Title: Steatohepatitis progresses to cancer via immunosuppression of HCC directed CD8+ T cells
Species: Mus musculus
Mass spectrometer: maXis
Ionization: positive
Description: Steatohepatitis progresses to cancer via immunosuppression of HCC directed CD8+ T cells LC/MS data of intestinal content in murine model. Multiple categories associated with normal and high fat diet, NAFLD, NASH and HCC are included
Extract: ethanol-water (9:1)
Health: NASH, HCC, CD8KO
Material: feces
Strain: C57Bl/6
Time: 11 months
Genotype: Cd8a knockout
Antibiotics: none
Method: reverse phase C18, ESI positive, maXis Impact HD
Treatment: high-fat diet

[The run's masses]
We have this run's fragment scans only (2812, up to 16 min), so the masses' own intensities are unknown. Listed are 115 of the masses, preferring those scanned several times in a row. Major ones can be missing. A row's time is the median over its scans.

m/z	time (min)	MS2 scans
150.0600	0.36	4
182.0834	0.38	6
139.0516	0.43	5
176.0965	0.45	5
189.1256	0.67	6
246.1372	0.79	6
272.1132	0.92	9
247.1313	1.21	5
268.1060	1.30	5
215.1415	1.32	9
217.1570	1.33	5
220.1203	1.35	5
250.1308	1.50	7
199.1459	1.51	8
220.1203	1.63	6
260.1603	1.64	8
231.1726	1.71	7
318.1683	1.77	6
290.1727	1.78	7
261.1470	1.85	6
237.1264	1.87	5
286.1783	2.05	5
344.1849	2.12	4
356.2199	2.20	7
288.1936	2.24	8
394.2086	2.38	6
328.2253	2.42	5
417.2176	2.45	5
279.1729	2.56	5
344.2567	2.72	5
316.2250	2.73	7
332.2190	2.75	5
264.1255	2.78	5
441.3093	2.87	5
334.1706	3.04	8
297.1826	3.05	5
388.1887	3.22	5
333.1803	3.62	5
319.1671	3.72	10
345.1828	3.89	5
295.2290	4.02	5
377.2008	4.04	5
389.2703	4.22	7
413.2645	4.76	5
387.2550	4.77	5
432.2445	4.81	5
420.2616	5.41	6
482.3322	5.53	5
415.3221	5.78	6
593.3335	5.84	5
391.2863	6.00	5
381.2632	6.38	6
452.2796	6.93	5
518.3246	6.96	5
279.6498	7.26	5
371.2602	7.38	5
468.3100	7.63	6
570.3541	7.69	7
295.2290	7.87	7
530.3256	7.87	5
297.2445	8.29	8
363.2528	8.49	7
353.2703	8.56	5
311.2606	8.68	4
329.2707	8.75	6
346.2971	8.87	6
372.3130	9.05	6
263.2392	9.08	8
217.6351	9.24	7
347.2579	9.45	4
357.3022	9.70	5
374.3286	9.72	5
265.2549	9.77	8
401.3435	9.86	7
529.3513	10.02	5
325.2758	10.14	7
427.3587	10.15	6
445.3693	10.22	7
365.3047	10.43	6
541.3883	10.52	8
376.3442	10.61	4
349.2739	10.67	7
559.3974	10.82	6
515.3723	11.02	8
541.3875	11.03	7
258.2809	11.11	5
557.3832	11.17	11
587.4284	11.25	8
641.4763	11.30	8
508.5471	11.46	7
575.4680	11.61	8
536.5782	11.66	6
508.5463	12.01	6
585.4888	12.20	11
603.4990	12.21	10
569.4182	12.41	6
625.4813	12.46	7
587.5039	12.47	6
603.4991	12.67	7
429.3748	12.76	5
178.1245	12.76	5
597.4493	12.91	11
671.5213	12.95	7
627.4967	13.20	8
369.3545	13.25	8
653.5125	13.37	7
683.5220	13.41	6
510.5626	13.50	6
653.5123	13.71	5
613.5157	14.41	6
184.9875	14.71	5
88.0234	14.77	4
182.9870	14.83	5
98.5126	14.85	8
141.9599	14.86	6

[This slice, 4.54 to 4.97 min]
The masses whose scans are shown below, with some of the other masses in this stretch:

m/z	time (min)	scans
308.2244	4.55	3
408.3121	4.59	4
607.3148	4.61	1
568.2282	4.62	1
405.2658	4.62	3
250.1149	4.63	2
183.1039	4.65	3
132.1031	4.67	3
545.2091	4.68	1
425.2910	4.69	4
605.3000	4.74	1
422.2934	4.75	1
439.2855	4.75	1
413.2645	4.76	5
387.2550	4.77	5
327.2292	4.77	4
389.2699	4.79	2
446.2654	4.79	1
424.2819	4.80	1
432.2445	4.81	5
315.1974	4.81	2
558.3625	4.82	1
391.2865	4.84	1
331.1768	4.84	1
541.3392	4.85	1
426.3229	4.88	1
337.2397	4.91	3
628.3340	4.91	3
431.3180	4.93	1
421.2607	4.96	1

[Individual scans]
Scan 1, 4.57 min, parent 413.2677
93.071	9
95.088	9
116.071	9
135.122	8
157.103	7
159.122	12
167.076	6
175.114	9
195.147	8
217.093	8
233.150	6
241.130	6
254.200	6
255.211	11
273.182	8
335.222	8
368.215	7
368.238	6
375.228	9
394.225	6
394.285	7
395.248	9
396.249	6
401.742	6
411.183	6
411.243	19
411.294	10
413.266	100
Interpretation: Best ion formula, uncertain: C24H38NaO4+. This scan alone may not settle the call.

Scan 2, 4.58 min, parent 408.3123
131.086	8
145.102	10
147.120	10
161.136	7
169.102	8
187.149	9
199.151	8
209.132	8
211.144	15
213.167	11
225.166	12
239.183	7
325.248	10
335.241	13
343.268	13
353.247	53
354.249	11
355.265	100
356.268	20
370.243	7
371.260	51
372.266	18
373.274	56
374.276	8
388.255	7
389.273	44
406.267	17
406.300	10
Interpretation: Ion formula C24H42NO4+; adduct and structure open.

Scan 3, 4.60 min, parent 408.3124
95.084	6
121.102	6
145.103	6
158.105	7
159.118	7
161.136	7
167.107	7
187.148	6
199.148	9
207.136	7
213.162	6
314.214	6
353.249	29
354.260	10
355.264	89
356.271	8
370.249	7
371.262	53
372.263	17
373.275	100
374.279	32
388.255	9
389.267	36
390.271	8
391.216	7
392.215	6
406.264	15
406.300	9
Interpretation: Best ion formula, uncertain: C24H42NO4+. Likely class: Steroids and steroid derivatives.
Peaks: 95.084: C7H11+ | 121.102: C9H13+ | 145.103: C11H13+ | 159.118: C12H15+ | 167.107: C10H15O2+ | 187.148: C14H19+ | 199.148: C15H19+ | 355.264: C24H35O2+ loss of 2 H2O + NH3 | 373.275: C24H37O3+ loss of H2O + NH3
Structure candidates for C24H38O4 [M+NH4]+, most likely first: 3a,7k-chenodeoxy-cholic-acid, CC(CCC(=O)O)C1CCC2C3C(=O)CC4CC(O)CCC4(C)C3CCC12C 0.13 | 7alpha-hydroxy-3-oxo-5beta-cholan-24-oate, CC(CCC(=O)O)C1CCC2C3C(O)CC4CC(=O)CCC4(C)C3CCC12C 0.11 | other 0.76

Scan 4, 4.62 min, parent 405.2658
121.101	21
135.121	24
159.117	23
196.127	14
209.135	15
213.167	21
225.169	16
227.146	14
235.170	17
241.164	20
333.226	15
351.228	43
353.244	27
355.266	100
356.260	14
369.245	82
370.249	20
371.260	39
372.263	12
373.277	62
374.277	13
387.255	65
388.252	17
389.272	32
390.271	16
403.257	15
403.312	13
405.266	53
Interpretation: Ion formula C24H37O5+; adduct and structure open. Possibly formed in the source.

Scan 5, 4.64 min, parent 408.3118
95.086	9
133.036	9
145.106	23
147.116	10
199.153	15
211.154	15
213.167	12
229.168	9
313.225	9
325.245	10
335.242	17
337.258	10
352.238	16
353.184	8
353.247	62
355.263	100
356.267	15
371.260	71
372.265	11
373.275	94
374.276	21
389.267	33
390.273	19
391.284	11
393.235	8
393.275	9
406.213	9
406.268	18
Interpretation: Best ion formula, uncertain: C24H42NO4+.

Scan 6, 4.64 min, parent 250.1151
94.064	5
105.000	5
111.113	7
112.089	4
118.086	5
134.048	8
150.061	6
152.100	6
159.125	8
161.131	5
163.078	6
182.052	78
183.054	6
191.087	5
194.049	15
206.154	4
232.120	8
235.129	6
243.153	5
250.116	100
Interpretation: Tentatively N-(3-methylbut-2-enyl)-2-methylsulfanyl-7H-purin-6-amine, CSc1nc(NCC=C(C)C)c2[nH]cnc2n1 (C11H15N5S, [M+H]+). This scan alone may not settle the call.
Peaks: 112.089: C5H10N3+ | 134.048: C5H4N5+ | 182.052: C6H8N5S+ loss of C5H8 | 194.049: C7H8N5S+ loss of C4H8 | 250.116: C11H16N5S+ (precursor)
Structure candidates for C11H15N5S [M+H]+, most likely first: N-(3-methylbut-2-enyl)-2-methylsulfanyl-7H-purin-6-amine, CSc1nc(NCC=C(C)C)c2[nH]cnc2n1 0.53 | other 0.47

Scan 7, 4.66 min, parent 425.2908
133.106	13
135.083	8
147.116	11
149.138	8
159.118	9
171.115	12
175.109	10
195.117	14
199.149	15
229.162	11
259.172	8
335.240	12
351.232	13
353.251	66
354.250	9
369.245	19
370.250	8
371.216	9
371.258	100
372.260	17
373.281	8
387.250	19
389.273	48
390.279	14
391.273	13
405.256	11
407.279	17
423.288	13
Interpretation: C24H41O6+; most likely C24H40O6 as [M+H]+. No structure assigned. Likely class: Steroids and steroid derivatives.
Peaks: 135.083: C9H11O+ | 159.118: C12H15+ | 195.117: C15H15+ | 199.149: C15H19+ | 229.162: C16H21O+ | 335.240: C24H31O+ | 353.251: C24H33O2+ | 371.258: C24H35O3+ loss of 3 H2O | 389.273: C24H37O4+ loss of 2 H2O | 407.279: C24H39O5+ loss of H2O

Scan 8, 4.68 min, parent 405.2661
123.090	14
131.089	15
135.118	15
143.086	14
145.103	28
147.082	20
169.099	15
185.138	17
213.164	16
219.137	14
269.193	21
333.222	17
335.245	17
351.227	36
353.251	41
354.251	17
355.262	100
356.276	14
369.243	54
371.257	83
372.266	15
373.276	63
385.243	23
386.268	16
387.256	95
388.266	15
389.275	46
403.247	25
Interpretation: Best ion formula, uncertain: C24H37O5+. Possibly formed in the source.

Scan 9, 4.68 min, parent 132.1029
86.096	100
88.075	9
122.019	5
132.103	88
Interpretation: C6H14NO2+; most likely C6H13NO2 as [M+H]+. No structure assigned. Likely class: Carboxylic acids and derivatives.
Peaks: 86.096: C5H12N+ loss of CH2O2 | 88.075: C4H10NO+ loss of C2H4O | 132.103: C6H14NO2+ (precursor)
Structure candidates for C6H13NO2 [M+H]+, most likely first: Leucine, CC(C)CC(N)C(=O)O 0.30 | Isoleucine, CCC(C)C(N)C(=O)O 0.05 | other 0.65

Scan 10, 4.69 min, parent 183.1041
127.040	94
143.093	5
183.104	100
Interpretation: C10H15O3+; most likely C10H14O3 as [M+H]+. No structure assigned. This scan alone may not settle the call.
Peaks: 127.040: C6H7O3+ loss of C4H8 | 183.104: C10H15O3+ (precursor)
Structure candidates for C10H14O3 [M+H]+, most likely first: 3-butoxy-2-methylpyran-4-one, CCCCOc1c(C)occc1=O 0.10 | other 0.90

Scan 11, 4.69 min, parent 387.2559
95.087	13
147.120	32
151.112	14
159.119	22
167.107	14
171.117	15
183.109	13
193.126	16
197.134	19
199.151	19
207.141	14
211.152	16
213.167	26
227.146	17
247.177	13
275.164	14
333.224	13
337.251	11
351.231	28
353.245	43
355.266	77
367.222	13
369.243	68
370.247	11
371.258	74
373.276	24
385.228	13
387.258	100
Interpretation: Best ion formula, uncertain: C24H35O4+.
Peaks: 95.087: C7H11+ | 147.120: C11H15+ | 151.112: C10H15O+ | 159.119: C12H15+ | 167.107: C10H15O2+ | 171.117: C13H15+ | 193.126: C12H17O2+ | 197.134: C15H17+ | 199.151: C15H19+ | 207.141: C13H19O2+ | 211.152: C16H19+ | 213.167: C16H21+ | 227.146: C16H19O+ | 275.164: C17H23O3+ | 333.224: C24H29O+ loss of 3 H2O | 351.231: C24H31O2+ loss of 2 H2O | 369.243: C24H33O3+ loss of H2O | 387.258: C24H35O4+ (precursor)

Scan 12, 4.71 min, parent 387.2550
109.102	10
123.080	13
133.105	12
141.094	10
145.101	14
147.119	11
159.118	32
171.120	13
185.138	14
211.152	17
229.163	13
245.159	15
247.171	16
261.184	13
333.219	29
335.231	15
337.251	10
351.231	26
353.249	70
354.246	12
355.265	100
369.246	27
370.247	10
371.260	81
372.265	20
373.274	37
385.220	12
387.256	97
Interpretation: Best ion formula, uncertain: C24H35O4+. This scan alone may not settle the call.

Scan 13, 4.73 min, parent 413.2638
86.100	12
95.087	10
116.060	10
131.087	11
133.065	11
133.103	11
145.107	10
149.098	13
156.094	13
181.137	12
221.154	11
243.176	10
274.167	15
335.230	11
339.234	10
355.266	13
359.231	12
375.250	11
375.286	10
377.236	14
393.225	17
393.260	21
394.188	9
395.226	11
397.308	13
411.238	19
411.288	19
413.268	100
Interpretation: Best ion formula, uncertain: C24H38NaO4+. This scan alone may not settle the call.

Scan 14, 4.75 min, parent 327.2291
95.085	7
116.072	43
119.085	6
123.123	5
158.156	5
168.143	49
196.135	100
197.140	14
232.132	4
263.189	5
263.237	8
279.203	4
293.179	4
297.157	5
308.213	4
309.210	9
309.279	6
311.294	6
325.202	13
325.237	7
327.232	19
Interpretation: C17H31N2O4+; most likely C17H30N2O4 as [M+H]+. No structure assigned. This scan alone may not settle the call.
Peaks: 95.085: C7H11+ | 116.072: C5H10NO2+ | 119.085: C9H11+ | 158.156: C9H20NO+ | 196.135: C11H18NO2+ | 327.232: C17H31N2O4+ (precursor)

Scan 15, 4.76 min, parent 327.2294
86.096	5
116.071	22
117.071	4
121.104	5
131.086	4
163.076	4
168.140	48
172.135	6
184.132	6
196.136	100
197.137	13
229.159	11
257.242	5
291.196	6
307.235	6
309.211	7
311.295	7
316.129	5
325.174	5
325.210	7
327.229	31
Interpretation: C17H31N2O4+; most likely C17H30N2O4 as [M+H]+. No structure assigned. This scan alone may not settle the call.
Peaks: 86.096: C5H12N+ | 116.071: C5H10NO2+ | 117.071: C9H9+ | 131.086: C10H11+ | 163.076: C10H11O2+ | 168.140: C10H18NO+ | 172.135: C9H18NO2+ | 196.136: C11H18NO2+ | 229.159: C16H21O+ | 327.229: C17H31N2O4+ (precursor)

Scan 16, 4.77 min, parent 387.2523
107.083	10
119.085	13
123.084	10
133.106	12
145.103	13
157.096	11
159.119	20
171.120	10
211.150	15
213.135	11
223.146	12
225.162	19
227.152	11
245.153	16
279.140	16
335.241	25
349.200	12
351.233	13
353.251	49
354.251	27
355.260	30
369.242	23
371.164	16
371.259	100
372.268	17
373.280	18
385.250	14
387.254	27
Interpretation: Ion formula C24H35O4+; adduct and structure open. This scan alone may not settle the call.

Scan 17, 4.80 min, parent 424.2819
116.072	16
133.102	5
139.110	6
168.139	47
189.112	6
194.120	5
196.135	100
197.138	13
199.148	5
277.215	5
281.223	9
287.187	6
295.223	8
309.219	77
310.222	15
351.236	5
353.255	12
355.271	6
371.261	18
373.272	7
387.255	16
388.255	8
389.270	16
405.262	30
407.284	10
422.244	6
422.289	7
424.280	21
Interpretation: C22H38N3O5+; most likely C22H37N3O5 as [M+H]+. No structure assigned.
Peaks: 116.072: C5H10NO2+ | 133.102: C10H13+ | 168.139: C10H18NO+ | 194.120: C11H16NO2+ | 196.135: C11H18NO2+ | 281.223: C16H29N2O2+ | 287.187: C15H27O5+ | 295.223: C13H31N2O5+ | 309.219: C17H29N2O3+ | 424.280: C22H38N3O5+ (precursor)

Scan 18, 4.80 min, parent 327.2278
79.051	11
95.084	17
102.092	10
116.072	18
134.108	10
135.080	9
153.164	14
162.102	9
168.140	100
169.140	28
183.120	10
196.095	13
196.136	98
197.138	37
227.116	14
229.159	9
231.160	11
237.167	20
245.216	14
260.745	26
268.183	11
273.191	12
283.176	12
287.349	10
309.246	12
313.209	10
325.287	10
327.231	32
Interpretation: C17H31N2O4+; most likely C17H30N2O4 as [M+H]+. No structure assigned. This scan alone may not settle the call.
Peaks: 102.092: C5H12NO+ | 116.072: C5H10NO2+ | 135.080: C9H11O+ | 153.164: C11H21+ | 168.140: C10H18NO+ | 183.120: C14H15+ | 196.136: C11H18NO2+ | 231.160: C12H23O4+ loss of C5H8N2 | 327.231: C17H31N2O4+ (precursor)

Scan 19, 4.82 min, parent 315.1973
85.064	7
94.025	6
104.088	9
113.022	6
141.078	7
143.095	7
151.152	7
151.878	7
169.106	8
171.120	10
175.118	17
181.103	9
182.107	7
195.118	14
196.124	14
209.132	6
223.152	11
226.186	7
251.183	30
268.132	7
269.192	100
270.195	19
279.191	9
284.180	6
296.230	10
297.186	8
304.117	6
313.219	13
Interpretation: C20H27O3+; most likely C20H26O3 as [M+H]+. No structure assigned.
Peaks: 85.064: C5H9O+ | 181.103: C14H13+ | 195.118: C15H15+ | 209.132: C16H17+ | 223.152: C17H19+ loss of C3H8O3 | 251.183: C19H23+ loss of CH2O2 + H2O | 269.192: C19H25O+ loss of CH2O2 | 297.186: C20H25O2+ loss of H2O

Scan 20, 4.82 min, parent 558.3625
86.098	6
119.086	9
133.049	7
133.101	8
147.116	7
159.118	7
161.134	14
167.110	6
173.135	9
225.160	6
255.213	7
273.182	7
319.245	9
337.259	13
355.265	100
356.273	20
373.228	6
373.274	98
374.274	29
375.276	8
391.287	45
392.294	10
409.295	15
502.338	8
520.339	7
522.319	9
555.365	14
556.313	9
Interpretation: C29H52NO9+; most likely C29H48O9 as [M+NH4]+. No structure assigned. Much of the strong signal is not assigned to this ion.

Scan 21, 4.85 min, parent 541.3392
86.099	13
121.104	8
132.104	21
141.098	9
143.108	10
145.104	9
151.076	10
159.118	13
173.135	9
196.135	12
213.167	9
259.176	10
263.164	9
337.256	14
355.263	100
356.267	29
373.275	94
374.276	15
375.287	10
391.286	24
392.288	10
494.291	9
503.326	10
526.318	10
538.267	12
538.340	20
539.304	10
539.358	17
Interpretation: Comes out with scan 20, and the two masses fit one molecule, C29H48O9, as [M+NH4]+ there and [M+H]+ here. So this ion is probably C29H49O9+.

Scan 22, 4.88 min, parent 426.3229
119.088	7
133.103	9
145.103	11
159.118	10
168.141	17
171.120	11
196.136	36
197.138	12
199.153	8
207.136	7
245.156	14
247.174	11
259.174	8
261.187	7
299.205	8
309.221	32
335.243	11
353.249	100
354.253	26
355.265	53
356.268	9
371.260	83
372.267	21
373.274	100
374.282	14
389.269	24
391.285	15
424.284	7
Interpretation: Ion formula C24H44NO5+; adduct and structure open. Likely class: Steroids and steroid derivatives.
Peaks: 119.088: C9H11+ | 133.103: C10H13+ | 145.103: C11H13+ | 159.118: C12H15+ | 168.141: C10H18NO+ | 171.120: C13H15+ | 196.136: C11H18NO2+ | 309.221: C22H29O+ | 355.265: C24H35O2+ | 373.274: C24H37O3+ loss of 2 H2O + NH3 | 391.285: C24H39O4+ loss of H2O + NH3

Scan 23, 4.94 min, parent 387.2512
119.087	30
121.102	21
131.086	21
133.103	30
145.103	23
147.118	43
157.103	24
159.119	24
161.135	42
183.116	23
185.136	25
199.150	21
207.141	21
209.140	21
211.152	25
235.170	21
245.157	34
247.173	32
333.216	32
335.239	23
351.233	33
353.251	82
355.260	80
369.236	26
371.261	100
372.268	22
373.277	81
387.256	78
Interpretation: Ion formula C24H35O4+; adduct and structure open. This scan alone may not settle the call.

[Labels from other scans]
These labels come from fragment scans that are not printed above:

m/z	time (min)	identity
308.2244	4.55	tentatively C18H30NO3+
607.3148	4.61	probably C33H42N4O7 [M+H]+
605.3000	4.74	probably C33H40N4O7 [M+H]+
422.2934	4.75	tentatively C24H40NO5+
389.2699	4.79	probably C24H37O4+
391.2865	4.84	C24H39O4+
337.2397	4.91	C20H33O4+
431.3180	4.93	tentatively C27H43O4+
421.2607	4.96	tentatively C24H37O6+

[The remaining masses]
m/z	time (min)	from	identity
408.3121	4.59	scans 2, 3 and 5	probably C24H42NO4+
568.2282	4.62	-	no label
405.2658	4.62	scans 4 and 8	probably C24H37O5+
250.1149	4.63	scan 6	tentatively N-(3-methylbut-2-enyl)-2-methylsulfanyl-7H-purin-6-amine, C11H15N5S [M+H]+
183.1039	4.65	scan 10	probably C10H14O3 [M+H]+
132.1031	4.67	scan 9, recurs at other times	probably C6H13NO2 [M+H]+ (perhaps background, or a peak's tail)
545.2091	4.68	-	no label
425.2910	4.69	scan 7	probably C24H40O6 [M+H]+
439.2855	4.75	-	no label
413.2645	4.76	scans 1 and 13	tentatively C24H38NaO4+
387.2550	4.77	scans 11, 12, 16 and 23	tentatively C24H35O4+
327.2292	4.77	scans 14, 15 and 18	probably C17H30N2O4 [M+H]+
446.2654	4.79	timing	probably [M+Na]+ of the molecule that gives 424.2819 (C22H37N3O5)
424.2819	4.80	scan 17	probably C22H37N3O5 [M+H]+
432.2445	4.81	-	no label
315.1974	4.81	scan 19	probably C20H26O3 [M+H]+
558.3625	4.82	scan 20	probably C29H48O9 [M+NH4]+ (the spectrum may be mixed)
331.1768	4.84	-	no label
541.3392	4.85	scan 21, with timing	probably [M+H]+ of the molecule that gives 558.3625 (C29H48O9)
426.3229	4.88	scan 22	C24H44NO5+
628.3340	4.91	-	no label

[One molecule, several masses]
- At 4.80 min, 2 masses probably come from one molecule, C22H37N3O5: 424.2819 [M+H]+ and 446.2654 [M+Na]+.
- At 4.82 min, 2 masses probably come from one molecule, C29H48O9: 558.3625 [M+NH4]+ and 541.3392 [M+H]+.